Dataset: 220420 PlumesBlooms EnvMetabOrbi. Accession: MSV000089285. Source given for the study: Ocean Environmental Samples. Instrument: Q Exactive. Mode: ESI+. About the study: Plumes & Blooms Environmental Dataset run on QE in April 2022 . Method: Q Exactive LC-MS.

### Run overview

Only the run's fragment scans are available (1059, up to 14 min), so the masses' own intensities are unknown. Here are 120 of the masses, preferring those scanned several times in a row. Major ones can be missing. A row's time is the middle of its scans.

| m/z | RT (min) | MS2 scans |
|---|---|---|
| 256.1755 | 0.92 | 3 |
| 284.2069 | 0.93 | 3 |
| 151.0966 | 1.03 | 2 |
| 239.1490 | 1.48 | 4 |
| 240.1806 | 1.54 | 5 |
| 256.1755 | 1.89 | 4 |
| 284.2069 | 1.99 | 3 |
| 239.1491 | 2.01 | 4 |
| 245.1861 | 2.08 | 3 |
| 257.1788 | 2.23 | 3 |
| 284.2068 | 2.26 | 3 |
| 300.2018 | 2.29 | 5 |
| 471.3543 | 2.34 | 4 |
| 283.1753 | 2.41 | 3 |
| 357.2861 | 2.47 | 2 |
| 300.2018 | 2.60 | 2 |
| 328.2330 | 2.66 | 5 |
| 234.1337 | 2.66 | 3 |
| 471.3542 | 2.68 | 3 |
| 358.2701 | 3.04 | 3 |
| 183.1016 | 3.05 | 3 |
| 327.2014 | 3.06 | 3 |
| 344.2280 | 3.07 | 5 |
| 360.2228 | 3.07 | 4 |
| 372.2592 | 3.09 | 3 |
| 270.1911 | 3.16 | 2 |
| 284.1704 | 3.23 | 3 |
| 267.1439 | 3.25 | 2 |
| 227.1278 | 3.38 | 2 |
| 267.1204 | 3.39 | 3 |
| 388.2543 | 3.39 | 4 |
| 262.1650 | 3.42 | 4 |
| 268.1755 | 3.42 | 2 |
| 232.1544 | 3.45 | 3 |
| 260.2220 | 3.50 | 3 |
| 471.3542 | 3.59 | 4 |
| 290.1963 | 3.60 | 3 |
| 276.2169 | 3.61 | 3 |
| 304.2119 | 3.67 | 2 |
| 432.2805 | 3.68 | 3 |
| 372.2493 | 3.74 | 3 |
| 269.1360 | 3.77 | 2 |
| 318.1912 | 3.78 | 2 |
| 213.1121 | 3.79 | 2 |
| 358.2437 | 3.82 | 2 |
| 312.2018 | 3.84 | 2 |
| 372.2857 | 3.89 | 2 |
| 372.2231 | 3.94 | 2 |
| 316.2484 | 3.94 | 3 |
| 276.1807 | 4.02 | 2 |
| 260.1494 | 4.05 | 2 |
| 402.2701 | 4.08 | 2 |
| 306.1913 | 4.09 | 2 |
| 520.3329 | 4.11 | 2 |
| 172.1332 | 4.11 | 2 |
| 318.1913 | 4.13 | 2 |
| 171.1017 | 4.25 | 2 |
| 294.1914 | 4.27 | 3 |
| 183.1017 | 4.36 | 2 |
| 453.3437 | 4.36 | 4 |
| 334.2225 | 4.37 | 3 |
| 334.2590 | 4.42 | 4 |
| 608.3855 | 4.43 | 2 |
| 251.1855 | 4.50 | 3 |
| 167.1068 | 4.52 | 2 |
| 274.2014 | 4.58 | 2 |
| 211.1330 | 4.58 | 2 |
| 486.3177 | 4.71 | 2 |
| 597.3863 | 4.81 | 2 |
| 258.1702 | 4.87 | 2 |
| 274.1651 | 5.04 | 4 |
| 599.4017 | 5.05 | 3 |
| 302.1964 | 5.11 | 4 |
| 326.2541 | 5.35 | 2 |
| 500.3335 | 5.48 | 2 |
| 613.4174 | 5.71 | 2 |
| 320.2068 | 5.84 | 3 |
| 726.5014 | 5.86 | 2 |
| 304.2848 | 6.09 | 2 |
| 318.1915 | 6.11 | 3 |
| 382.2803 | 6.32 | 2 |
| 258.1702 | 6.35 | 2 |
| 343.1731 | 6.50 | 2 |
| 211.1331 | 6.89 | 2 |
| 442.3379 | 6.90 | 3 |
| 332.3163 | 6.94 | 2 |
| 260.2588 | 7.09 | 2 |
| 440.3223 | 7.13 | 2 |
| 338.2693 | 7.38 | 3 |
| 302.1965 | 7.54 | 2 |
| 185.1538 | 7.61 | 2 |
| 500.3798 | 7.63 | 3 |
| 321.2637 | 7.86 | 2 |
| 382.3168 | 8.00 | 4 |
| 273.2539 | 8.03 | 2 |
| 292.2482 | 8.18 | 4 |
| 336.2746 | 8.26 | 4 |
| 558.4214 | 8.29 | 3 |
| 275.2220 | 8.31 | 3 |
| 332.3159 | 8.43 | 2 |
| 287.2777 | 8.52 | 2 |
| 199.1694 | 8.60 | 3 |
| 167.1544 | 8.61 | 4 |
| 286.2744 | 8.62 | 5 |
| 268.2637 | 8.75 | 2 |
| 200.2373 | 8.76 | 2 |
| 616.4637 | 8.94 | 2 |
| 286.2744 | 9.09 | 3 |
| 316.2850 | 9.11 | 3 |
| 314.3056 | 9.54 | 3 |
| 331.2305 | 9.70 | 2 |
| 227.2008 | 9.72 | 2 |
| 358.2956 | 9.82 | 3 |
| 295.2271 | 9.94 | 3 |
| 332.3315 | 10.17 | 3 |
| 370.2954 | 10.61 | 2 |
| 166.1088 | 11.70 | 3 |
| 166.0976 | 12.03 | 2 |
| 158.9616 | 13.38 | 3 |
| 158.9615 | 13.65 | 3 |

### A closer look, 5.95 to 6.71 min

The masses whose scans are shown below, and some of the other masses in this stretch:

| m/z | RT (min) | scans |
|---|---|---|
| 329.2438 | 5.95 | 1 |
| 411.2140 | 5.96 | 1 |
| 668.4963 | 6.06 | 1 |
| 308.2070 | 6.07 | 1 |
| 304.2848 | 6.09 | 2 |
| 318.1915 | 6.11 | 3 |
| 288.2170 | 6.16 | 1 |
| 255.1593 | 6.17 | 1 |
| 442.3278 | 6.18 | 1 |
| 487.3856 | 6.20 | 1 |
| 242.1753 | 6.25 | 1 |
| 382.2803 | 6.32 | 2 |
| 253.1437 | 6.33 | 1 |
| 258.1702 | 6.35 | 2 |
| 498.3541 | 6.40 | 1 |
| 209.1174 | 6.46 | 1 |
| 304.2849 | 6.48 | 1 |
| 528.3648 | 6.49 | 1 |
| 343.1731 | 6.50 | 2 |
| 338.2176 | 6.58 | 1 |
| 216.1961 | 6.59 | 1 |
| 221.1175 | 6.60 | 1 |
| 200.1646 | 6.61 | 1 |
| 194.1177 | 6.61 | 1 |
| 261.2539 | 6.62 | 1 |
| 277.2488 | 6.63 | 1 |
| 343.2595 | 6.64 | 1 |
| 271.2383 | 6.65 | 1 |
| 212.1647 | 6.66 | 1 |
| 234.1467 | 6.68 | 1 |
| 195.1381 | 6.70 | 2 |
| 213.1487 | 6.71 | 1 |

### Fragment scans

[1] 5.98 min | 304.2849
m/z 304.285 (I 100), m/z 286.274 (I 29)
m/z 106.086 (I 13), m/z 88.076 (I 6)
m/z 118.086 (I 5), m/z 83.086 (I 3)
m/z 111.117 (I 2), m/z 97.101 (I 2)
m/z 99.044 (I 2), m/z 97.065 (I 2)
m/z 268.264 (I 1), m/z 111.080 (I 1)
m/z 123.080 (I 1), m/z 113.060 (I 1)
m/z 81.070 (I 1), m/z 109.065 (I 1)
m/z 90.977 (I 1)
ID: The ion is C17H38NO3+.
Possible structures for C17H37NO3 [M+H]+ (probability):
6% CCCCCCCCCCC(O)CCN(CCO)CCO (in silico)
6% CCCCCCCCCCCC(O)CN(CCO)CCO (in silico)
88% something else
Annotated peaks:
83.086 = C6H11+
88.076 = C4H10NO+
97.065 = C6H9O+
97.101 = C7H13+
99.044 = C5H7O2+
106.086 = C4H12NO2+ (C13H26O lost)
111.080 = C7H11O+
111.117 = C8H15+
118.086 = C5H12NO2+ (C12H26O lost)
123.080 = C8H11O+
268.264 = C17H34NO+ (2 H2O lost)
286.274 = C17H36NO2+ (H2O lost)
304.285 = precursor

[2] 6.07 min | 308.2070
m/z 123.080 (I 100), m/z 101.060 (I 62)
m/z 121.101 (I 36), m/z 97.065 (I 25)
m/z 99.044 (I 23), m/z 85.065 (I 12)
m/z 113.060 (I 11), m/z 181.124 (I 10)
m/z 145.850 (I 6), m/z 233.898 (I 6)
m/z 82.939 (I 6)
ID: Ion C14H30NO6+, likely [M+NH4]+ of C14H26O6; structure open.
Annotated peaks:
85.065 = C5H9O+
97.065 = C6H9O+
99.044 = C5H7O2+
101.060 = C5H9O2+
113.060 = C6H9O2+
121.101 = C9H13+
123.080 = C8H11O+

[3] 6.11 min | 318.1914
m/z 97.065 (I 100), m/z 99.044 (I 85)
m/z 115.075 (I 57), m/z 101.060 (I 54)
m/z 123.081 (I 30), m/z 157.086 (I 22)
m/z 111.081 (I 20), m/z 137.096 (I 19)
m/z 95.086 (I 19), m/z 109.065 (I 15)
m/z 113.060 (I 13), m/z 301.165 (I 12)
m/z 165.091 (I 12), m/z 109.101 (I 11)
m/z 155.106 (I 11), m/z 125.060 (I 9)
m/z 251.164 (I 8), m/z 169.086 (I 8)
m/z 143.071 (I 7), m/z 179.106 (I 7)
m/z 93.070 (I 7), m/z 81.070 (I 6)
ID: The ion is C15H28NO6+.
Annotated peaks:
81.070 = C6H9+
93.070 = C7H9+
95.086 = C7H11+
97.065 = C6H9O+
99.044 = C5H7O2+
101.060 = C5H9O2+
109.065 = C7H9O+
109.101 = C8H13+
111.081 = C7H11O+
113.060 = C6H9O2+
115.075 = C6H11O2+
123.081 = C8H11O+ (C7H17NO5 lost)
125.060 = C7H9O2+ (C8H19NO4 lost)
137.096 = C9H13O+ (C6H15NO5 lost)
143.071 = C7H11O3+ (C8H17NO3 lost)
155.106 = C9H15O2+ (C6H13NO4 lost)
157.086 = C8H13O3+ (C7H15NO3 lost)
165.091 = C10H13O2+
169.086 = C9H13O3+ (C6H15NO3 lost)
301.165 = C15H25O6+ (NH3 lost)

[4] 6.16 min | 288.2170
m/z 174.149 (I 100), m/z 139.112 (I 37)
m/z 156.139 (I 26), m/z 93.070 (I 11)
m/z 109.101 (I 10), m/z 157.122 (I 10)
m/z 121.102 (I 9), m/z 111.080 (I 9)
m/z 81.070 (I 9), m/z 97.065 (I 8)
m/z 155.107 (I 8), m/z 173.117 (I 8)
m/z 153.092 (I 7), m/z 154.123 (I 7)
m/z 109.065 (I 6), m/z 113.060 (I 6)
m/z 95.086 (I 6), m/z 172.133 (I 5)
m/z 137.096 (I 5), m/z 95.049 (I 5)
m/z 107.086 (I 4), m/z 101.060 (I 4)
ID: The ion is C15H30NO4+.
Annotated peaks:
81.070 = C6H9+
93.070 = C7H9+
95.049 = C6H7O+
95.086 = C7H11+ (C8H19NO4 lost)
97.065 = C6H9O+ (C9H21NO3 lost)
101.060 = C5H9O2+ (C10H21NO2 lost)
107.086 = C8H11+
109.065 = C7H9O+
109.101 = C8H13+ (C7H17NO4 lost)
111.080 = C7H11O+ (C8H19NO3 lost)
113.060 = C6H9O2+ (C9H21NO2 lost)
121.102 = C9H13+
137.096 = C9H13O+
139.112 = C9H15O+ (C6H15NO3 lost)
153.092 = C9H13O2+
154.123 = C9H16NO+ (C6H14O3 lost)
155.107 = C9H15O2+ (C6H15NO2 lost)
156.139 = C9H18NO+ (C6H12O3 lost)
157.122 = C9H17O2+ (C6H13NO2 lost)
172.133 = C9H18NO2+ (C6H12O2 lost)
173.117 = C9H17O3+ (C6H13NO lost)
174.149 = C9H20NO2+ (C6H10O2 lost)

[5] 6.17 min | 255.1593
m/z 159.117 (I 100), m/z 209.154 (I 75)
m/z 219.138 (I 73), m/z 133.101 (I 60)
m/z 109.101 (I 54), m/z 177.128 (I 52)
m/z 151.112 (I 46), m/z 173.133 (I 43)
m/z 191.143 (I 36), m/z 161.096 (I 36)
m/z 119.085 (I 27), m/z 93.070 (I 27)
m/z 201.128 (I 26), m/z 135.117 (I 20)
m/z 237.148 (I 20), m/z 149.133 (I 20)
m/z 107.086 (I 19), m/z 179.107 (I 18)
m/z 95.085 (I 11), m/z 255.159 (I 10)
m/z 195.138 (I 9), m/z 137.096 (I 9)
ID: Ion C14H23O4+, likely [M+H]+ of C14H22O4; structure open.
Annotated peaks:
93.070 = C7H9+ (C7H14O4 lost)
95.085 = C7H11+ (C7H12O4 lost)
107.086 = C8H11+ (C6H12O4 lost)
109.101 = C8H13+ (C6H10O4 lost)
119.085 = C9H11+ (C5H12O4 lost)
133.101 = C10H13+ (C4H10O4 lost)
135.117 = C10H15+ (C4H8O4 lost)
137.096 = C9H13O+ (C5H10O3 lost)
149.133 = C11H17+ (C3H6O4 lost)
151.112 = C10H15O+ (C4H8O3 lost)
159.117 = C12H15+
161.096 = C11H13O+
173.133 = C13H17+
177.128 = C12H17O+ (C2H6O3 lost)
179.107 = C11H15O2+ (C3H8O2 lost)
191.143 = C13H19O+ (CH2O2 + H2O lost)
195.138 = C12H19O2+ (C2H4O2 lost)
201.128 = C14H17O+ (3 H2O lost)
209.154 = C13H21O2+ (CH2O2 lost)
219.138 = C14H19O2+ (2 H2O lost)
237.148 = C14H21O3+ (H2O lost)
255.159 = precursor

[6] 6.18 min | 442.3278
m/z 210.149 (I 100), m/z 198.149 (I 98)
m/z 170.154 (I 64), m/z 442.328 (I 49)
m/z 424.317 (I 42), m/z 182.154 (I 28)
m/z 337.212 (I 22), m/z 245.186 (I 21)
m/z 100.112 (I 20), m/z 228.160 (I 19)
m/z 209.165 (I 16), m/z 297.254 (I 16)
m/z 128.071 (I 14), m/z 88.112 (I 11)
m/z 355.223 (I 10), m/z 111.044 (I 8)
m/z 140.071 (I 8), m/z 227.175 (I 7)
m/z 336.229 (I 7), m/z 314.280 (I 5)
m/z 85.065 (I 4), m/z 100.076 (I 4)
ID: The ion is C23H44N3O5+.
Annotated peaks:
85.065 = C5H9O+
88.112 = C5H14N+
100.076 = C5H10NO+
100.112 = C6H14N+
111.044 = C6H7O2+
128.071 = C6H10NO2+
140.071 = C7H10NO2+
170.154 = C10H20NO+
182.154 = C11H20NO+
198.149 = C11H20NO2+
209.165 = C12H21N2O+
210.149 = C12H20NO2+
227.175 = C12H23N2O2+
228.160 = C12H22NO3+
245.186 = C12H25N2O3+ (C11H19NO2 lost)
297.254 = C17H33N2O2+ (C6H11NO3 lost)
314.280 = C17H36N3O2+ (C6H8O3 lost)
355.223 = C18H31N2O5+ (C5H13N lost)
424.317 = C23H42N3O4+ (H2O lost)
442.328 = precursor

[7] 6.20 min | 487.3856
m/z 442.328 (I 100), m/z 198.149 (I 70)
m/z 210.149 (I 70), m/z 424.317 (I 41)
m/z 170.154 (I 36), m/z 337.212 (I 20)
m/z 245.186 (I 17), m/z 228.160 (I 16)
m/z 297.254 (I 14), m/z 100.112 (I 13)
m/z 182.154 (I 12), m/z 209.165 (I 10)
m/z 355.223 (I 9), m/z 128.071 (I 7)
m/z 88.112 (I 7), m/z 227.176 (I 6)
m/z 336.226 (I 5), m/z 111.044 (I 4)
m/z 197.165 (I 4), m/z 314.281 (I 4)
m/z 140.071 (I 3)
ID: Ion C25H51N4O5+, likely [M+NH4]+ of C25H47N3O5; structure open.
Annotated peaks:
88.112 = C5H14N+
100.112 = C6H14N+
128.071 = C6H10NO2+
170.154 = C10H20NO+
182.154 = C11H20NO+
198.149 = C11H20NO2+
209.165 = C12H21N2O+
210.149 = C12H20NO2+
227.176 = C12H23N2O2+
228.160 = C12H22NO3+
245.186 = C12H25N2O3+
297.254 = C17H33N2O2+ (C8H18N2O3 lost)
424.317 = C23H42N3O4+
442.328 = C23H44N3O5+ (C2H7N lost)

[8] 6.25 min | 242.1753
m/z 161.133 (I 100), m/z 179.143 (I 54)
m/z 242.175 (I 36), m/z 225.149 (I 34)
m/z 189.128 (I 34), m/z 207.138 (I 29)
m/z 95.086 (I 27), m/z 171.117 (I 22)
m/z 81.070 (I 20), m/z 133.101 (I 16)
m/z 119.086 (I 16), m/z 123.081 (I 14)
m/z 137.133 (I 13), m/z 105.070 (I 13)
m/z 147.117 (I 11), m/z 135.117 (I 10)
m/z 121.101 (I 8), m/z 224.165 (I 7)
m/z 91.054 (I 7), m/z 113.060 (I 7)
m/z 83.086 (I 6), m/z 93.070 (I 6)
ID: The ion is C13H24NO3+.
Annotated peaks:
81.070 = C6H9+ (C7H15NO3 lost)
83.086 = C6H11+ (C7H13NO3 lost)
91.054 = C7H7+
93.070 = C7H9+ (C6H15NO3 lost)
95.086 = C7H11+ (C6H13NO3 lost)
105.070 = C8H9+
113.060 = C6H9O2+ (C7H15NO lost)
119.086 = C9H11+
121.101 = C9H13+ (C4H11NO3 lost)
123.081 = C8H11O+ (C5H13NO2 lost)
133.101 = C10H13+
135.117 = C10H15+ (C3H9NO3 lost)
137.133 = C10H17+ (C3H7NO3 lost)
147.117 = C11H15+
161.133 = C12H17+
171.117 = C13H15+
179.143 = C12H19O+ (CH5NO2 lost)
189.128 = C13H17O+ (2 H2O + NH3 lost)
207.138 = C13H19O2+ (H2O + NH3 lost)
224.165 = C13H22NO2+ (H2O lost)
225.149 = C13H21O3+ (NH3 lost)
242.175 = precursor

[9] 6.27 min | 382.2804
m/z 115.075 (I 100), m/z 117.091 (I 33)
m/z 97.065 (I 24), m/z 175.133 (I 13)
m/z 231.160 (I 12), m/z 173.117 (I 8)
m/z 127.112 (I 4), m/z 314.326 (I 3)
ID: Ion C18H40NO7+, likely [M+NH4]+ of C18H36O7; structure open.
Possible structures for C18H36O7 [M+NH4]+ (probability):
7% CC(O)COC(C)COC(C)COC(C)COC(C)COCC1CO1 (in silico)
4% CC(O)COC(C)COCC(C)OCC(C)OCC1COC(C)(C)O1
3% CC(=O)COCC(C)OCC(C)OCC(C)OCC(C)OCC(C)O (in silico)
86% something else
Annotated peaks:
97.065 = C6H9O+
115.075 = C6H11O2+
117.091 = C6H13O2+
127.112 = C8H15O+
173.117 = C9H17O3+
175.133 = C9H19O3+

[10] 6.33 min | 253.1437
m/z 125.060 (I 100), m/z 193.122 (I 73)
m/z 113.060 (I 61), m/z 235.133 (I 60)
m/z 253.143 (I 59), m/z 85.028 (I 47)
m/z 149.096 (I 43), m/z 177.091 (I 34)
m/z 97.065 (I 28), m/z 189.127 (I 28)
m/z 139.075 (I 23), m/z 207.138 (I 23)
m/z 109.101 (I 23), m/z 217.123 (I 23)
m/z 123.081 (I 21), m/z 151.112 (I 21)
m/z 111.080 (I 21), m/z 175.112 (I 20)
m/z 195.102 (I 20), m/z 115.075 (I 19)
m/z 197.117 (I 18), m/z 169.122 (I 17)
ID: The ion is C14H21O4+.
Annotated peaks:
85.028 = C4H5O2+ (C10H16O2 lost)
97.065 = C6H9O+ (C8H12O3 lost)
109.101 = C8H13+ (C6H8O4 lost)
111.080 = C7H11O+ (C7H10O3 lost)
113.060 = C6H9O2+ (C8H12O2 lost)
115.075 = C6H11O2+ (C8H10O2 lost)
123.081 = C8H11O+ (C6H10O3 lost)
125.060 = C7H9O2+ (C7H12O2 lost)
139.075 = C8H11O2+ (C6H10O2 lost)
149.096 = C10H13O+ (C4H8O3 lost)
151.112 = C10H15O+ (C4H6O3 lost)
169.122 = C10H17O2+ (C4H4O2 lost)
175.112 = C12H15O+ (C2H6O3 lost)
177.091 = C11H13O2+ (C3H8O2 lost)
189.127 = C13H17O+ (CH2O2 + H2O lost)
193.122 = C12H17O2+ (C2H4O2 lost)
195.102 = C11H15O3+ (C3H6O lost)
197.117 = C11H17O3+ (C3H4O lost)
207.138 = C13H19O2+ (CH2O2 lost)
217.123 = C14H17O2+ (2 H2O lost)
235.133 = C14H19O3+ (H2O lost)
253.143 = precursor

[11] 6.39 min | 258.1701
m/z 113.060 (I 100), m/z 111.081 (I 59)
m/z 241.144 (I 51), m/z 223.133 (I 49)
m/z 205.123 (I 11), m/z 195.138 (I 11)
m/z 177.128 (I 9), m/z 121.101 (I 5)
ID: The ion is C13H24NO4+.
Annotated peaks:
111.081 = C7H11O+ (C6H13NO3 lost)
113.060 = C6H9O2+ (C7H15NO2 lost)
121.101 = C9H13+ (C4H11NO4 lost)
177.128 = C12H17O+
195.138 = C12H19O2+ (CH5NO2 lost)
205.123 = C13H17O2+ (2 H2O + NH3 lost)
223.133 = C13H19O3+ (H2O + NH3 lost)
241.144 = C13H21O4+ (NH3 lost)

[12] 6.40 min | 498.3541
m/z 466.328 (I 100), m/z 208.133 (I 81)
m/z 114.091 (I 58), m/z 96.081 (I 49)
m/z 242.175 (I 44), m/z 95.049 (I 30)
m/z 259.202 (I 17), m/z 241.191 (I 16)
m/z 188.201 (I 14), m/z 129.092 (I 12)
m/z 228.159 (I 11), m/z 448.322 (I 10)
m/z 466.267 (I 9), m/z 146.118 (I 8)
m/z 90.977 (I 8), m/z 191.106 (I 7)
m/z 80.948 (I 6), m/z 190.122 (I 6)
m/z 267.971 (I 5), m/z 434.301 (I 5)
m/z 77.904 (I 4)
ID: Ion C26H48N3O6+, likely [M+H]+ of C26H47N3O6; structure open.
Annotated peaks:
95.049 = C6H7O+
96.081 = C6H10N+
114.091 = C6H12NO+
129.092 = C7H13O2+
146.118 = C7H16NO2+
188.201 = C11H26NO+
191.106 = C12H15O2+
208.133 = C12H18NO2+
228.159 = C12H22NO3+
241.191 = C13H25N2O2+
242.175 = C13H24NO3+
259.202 = C13H27N2O3+
434.301 = C24H40N3O4+
466.328 = C25H44N3O5+ (CH4O lost)

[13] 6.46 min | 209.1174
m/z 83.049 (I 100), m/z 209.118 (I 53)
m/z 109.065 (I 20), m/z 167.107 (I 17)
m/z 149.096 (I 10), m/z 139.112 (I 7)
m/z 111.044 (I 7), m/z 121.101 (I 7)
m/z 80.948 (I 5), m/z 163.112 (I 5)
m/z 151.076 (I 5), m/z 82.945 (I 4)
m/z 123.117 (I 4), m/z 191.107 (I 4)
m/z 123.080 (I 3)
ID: The ion is C12H17O3+.
Annotated peaks:
83.049 = C5H7O+ (C7H10O2 lost)
109.065 = C7H9O+ (C5H8O2 lost)
111.044 = C6H7O2+ (C6H10O lost)
121.101 = C9H13+ (C3H4O3 lost)
139.112 = C9H15O+ (C3H2O2 lost)
149.096 = C10H13O+ (C2H4O2 lost)
151.076 = C9H11O2+ (C3H6O lost)
163.112 = C11H15O+ (CH2O2 lost)
167.107 = C10H15O2+ (C2H2O lost)
209.118 = precursor

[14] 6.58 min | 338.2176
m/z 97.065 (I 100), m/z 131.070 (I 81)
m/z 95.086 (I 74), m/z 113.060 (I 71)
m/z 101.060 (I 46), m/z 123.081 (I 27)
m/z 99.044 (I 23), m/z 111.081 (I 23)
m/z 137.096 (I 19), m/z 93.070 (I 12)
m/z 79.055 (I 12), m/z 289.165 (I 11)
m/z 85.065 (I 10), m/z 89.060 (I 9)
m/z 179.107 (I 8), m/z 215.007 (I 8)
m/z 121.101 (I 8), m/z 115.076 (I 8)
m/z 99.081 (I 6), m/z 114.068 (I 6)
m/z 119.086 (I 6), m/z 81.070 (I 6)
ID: Ion C15H32NO7+, likely [M+NH4]+ of C15H28O7; structure open.
Annotated peaks:
79.055 = C6H7+
81.070 = C6H9+
85.065 = C5H9O+
89.060 = C4H9O2+
93.070 = C7H9+
95.086 = C7H11+
97.065 = C6H9O+
99.044 = C5H7O2+
99.081 = C6H11O+
101.060 = C5H9O2+
111.081 = C7H11O+
113.060 = C6H9O2+
115.076 = C6H11O2+
119.086 = C9H11+
121.101 = C9H13+
123.081 = C8H11O+
131.070 = C6H11O3+
137.096 = C9H13O+
179.107 = C11H15O2+
289.165 = C14H25O6+

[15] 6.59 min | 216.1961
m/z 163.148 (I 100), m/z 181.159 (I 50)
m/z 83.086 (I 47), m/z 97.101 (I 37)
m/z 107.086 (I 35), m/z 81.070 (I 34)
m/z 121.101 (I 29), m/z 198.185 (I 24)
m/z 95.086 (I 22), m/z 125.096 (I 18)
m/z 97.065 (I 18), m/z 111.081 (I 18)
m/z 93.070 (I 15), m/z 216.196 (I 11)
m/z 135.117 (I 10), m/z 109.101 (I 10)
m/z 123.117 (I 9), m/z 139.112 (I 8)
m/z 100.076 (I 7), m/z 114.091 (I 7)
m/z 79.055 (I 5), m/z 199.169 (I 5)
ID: The ion is C12H26NO2+.
Annotated peaks:
79.055 = C6H7+
81.070 = C6H9+
83.086 = C6H11+ (C6H15NO2 lost)
93.070 = C7H9+
95.086 = C7H11+
97.065 = C6H9O+
97.101 = C7H13+ (C5H13NO2 lost)
100.076 = C5H10NO+ (C7H16O lost)
107.086 = C8H11+
109.101 = C8H13+
111.081 = C7H11O+
114.091 = C6H12NO+ (C6H14O lost)
121.101 = C9H13+
123.117 = C9H15+
135.117 = C10H15+
139.112 = C9H15O+
163.148 = C12H19+ (2 H2O + NH3 lost)
181.159 = C12H21O+ (H2O + NH3 lost)
198.185 = C12H24NO+ (H2O lost)
199.169 = C12H23O2+ (NH3 lost)
216.196 = precursor

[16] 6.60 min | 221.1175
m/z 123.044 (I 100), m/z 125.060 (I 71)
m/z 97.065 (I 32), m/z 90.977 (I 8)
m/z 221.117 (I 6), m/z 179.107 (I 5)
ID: The ion is C13H17O3+.
Annotated peaks:
97.065 = C6H9O+ (C7H8O2 lost)
123.044 = C7H7O2+ (C6H10O lost)
125.060 = C7H9O2+ (C6H8O lost)
179.107 = C11H15O2+ (C2H2O lost)
221.117 = precursor

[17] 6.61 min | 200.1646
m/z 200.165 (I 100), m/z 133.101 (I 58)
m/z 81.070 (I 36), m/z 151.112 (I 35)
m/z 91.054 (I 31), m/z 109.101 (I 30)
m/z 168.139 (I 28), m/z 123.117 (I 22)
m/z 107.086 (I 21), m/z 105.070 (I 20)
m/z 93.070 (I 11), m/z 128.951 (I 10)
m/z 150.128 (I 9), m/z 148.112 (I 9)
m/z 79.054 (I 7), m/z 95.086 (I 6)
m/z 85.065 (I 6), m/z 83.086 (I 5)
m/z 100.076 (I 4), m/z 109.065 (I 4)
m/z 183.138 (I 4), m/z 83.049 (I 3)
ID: The ion is C11H22NO2+.
Annotated peaks:
79.054 = C6H7+
81.070 = C6H9+ (C5H13NO2 lost)
83.049 = C5H7O+ (C6H15NO lost)
83.086 = C6H11+ (C5H11NO2 lost)
85.065 = C5H9O+ (C6H13NO lost)
91.054 = C7H7+
93.070 = C7H9+
95.086 = C7H11+ (C4H11NO2 lost)
100.076 = C5H10NO+ (C6H12O lost)
105.070 = C8H9+
107.086 = C8H11+
109.065 = C7H9O+
109.101 = C8H13+ (C3H9NO2 lost)
123.117 = C9H15+ (C2H7NO2 lost)
133.101 = C10H13+
148.112 = C10H14N+
150.128 = C10H16N+
151.112 = C10H15O+
168.139 = C10H18NO+ (CH4O lost)
183.138 = C11H19O2+ (NH3 lost)
200.165 = precursor

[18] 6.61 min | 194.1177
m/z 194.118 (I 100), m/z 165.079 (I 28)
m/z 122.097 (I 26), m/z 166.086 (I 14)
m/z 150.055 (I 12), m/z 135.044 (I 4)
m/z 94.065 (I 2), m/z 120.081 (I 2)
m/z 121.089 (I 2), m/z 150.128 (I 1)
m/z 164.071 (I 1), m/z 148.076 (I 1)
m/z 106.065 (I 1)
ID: Ion C11H16NO2+, likely [M+H]+ of C11H15NO2; structure open.
Possible structures for C11H15NO2 [M+H]+ (probability):
11% 3-(diethylamino)benzoic acid, CCN(CC)c1cccc(C(=O)O)c1
6% 4-(Diethylamino)benzoic acid, CCN(CC)c1ccc(C(=O)O)cc1
83% something else
Annotated peaks:
94.065 = C6H8N+ (C5H8O2 lost)
120.081 = C8H10N+ (C3H6O2 lost)
122.097 = C8H12N+ (C3H4O2 lost)
135.044 = C8H7O2+ (C3H9N lost)
150.055 = C8H8NO2+ (C3H8 lost)
150.128 = C10H16N+ (CO2 lost)
165.079 = C9H11NO2+•
166.086 = C9H12NO2+ (C2H4 lost)
194.118 = precursor

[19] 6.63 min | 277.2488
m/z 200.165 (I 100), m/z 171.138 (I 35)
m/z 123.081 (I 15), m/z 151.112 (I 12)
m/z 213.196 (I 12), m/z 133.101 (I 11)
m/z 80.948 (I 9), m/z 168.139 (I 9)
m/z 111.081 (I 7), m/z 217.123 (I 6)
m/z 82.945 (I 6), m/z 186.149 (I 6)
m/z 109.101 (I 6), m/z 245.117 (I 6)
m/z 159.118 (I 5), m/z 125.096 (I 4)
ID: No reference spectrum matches. Ranked ion formulas (unconfirmed): C14H33N2O3+ 0.39.

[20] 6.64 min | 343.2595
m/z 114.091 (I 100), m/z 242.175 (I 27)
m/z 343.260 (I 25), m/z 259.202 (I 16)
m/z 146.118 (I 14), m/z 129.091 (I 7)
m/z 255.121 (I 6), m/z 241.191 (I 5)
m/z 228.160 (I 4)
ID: Ion C18H35N2O4+, likely [M+H]+ of C18H34N2O4; structure open.
Annotated peaks:
114.091 = C6H12NO+
129.091 = C7H13O2+
146.118 = C7H16NO2+ (C11H19NO2 lost)
228.160 = C12H22NO3+ (C6H13NO lost)
241.191 = C13H25N2O2+ (C5H10O2 lost)
242.175 = C13H24NO3+ (C5H11NO lost)
259.202 = C13H27N2O3+ (C5H8O lost)
343.260 = precursor

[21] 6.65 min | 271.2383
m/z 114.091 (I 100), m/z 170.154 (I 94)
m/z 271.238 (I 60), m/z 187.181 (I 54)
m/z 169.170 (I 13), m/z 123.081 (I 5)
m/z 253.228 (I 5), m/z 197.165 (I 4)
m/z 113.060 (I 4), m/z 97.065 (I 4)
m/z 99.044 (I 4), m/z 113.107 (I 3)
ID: Ion C15H31N2O2+, likely [M+H]+ of C15H30N2O2; structure open.
Possible structures for C15H30N2O2 [M+H]+ (probability):
8% CC(C)CNC(=O)CCCCCNC(=O)CC(C)C (in silico)
4% CCCCNC(=O)CCCCCNC(=O)CCCC (in silico)
88% something else
Annotated peaks:
97.065 = C6H9O+ (C9H22N2O lost)
113.060 = C6H9O2+ (C9H22N2 lost)
114.091 = C6H12NO+ (C9H19NO lost)
123.081 = C8H11O+
169.170 = C10H21N2+ (C5H10O2 lost)
170.154 = C10H20NO+ (C5H11NO lost)
187.181 = C10H23N2O+ (C5H8O lost)
197.165 = C11H21N2O+ (C4H10O lost)
253.228 = C15H29N2O+ (H2O lost)
271.238 = precursor

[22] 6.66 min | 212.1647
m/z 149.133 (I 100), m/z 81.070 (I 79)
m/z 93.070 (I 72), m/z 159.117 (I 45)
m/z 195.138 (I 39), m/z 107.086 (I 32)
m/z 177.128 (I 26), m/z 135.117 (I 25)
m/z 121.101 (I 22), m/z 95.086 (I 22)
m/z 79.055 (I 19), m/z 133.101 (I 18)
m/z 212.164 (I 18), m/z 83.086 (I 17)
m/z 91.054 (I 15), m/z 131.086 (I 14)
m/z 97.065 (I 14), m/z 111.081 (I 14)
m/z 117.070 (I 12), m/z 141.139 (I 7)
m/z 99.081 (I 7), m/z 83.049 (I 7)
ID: The ion is C12H22NO2+.
Annotated peaks:
79.055 = C6H7+ (C6H15NO2 lost)
81.070 = C6H9+ (C6H13NO2 lost)
83.049 = C5H7O+ (C7H15NO lost)
83.086 = C6H11+ (C6H11NO2 lost)
91.054 = C7H7+
93.070 = C7H9+ (C5H13NO2 lost)
95.086 = C7H11+ (C5H11NO2 lost)
97.065 = C6H9O+ (C6H13NO lost)
99.081 = C6H11O+ (C6H11NO lost)
107.086 = C8H11+ (C4H11NO2 lost)
111.081 = C7H11O+ (C5H11NO lost)
117.070 = C9H9+
121.101 = C9H13+ (C3H9NO2 lost)
131.086 = C10H11+
133.101 = C10H13+
135.117 = C10H15+ (C2H7NO2 lost)
149.133 = C11H17+ (CH5NO2 lost)
159.117 = C12H15+ (2 H2O + NH3 lost)
177.128 = C12H17O+ (H2O + NH3 lost)
195.138 = C12H19O2+ (NH3 lost)
212.164 = precursor

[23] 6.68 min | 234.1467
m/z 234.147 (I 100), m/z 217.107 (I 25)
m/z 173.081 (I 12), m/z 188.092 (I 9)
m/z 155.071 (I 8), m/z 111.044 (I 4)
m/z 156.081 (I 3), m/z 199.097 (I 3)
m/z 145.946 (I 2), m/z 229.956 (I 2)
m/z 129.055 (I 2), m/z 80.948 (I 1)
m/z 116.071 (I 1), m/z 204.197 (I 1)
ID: The ion is C12H21NNaO2+. Another ion of the same compound would help confirm this.

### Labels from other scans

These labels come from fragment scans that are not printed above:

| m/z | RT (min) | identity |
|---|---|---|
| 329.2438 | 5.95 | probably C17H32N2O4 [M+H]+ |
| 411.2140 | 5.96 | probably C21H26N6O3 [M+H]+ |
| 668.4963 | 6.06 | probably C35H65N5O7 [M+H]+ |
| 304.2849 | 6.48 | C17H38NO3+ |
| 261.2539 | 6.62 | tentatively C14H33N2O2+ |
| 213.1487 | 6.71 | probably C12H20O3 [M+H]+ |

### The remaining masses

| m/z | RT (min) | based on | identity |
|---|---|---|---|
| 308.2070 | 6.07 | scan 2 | probably C14H26O6 [M+NH4]+ |
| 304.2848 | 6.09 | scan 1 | C17H38NO3+ |
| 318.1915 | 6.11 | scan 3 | C15H28NO6+ |
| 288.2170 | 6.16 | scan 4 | C15H30NO4+ |
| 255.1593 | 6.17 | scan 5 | probably C14H22O4 [M+H]+ |
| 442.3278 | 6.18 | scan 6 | C23H44N3O5+ |
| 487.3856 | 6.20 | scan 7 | probably C25H47N3O5 [M+NH4]+ |
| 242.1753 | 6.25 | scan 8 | C13H24NO3+ |
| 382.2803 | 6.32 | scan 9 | probably C18H36O7 [M+NH4]+ |
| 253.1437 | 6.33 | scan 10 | C14H21O4+ |
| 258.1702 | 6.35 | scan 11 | C13H24NO4+ |
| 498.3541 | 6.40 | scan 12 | probably C26H47N3O6 [M+H]+ |
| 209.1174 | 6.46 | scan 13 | C12H17O3+ |
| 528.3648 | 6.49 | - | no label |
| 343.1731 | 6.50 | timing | probably [M+Na]+ of the molecule that gives 338.2176 (C15H28O7) |
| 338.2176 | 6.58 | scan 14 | probably C15H28O7 [M+NH4]+ |
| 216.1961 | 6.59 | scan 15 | C12H26NO2+ |
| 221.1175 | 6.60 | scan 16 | C13H17O3+ |
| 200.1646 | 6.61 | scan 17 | C11H22NO2+ |
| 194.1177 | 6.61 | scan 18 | probably C11H15NO2 [M+H]+ |
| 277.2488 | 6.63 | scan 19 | no label |
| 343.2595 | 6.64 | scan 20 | probably C18H34N2O4 [M+H]+ |
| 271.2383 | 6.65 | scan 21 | probably C15H30N2O2 [M+H]+ |
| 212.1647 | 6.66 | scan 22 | C12H22NO2+ |
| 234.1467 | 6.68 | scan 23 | probably C12H21NNaO2+ |
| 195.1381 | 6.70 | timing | probably [M+H-H2O]+ of the molecule that gives 213.1487 (C12H20O3) |

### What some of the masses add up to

- At 6.58 min, 2 masses probably come from one molecule, C15H28O7: 338.2176 [M+NH4]+ and 343.1731 [M+Na]+.
- At 6.71 min, 2 masses probably come from one molecule, C12H20O3: 213.1487 [M+H]+ and 195.1381 [M+H-H2O]+.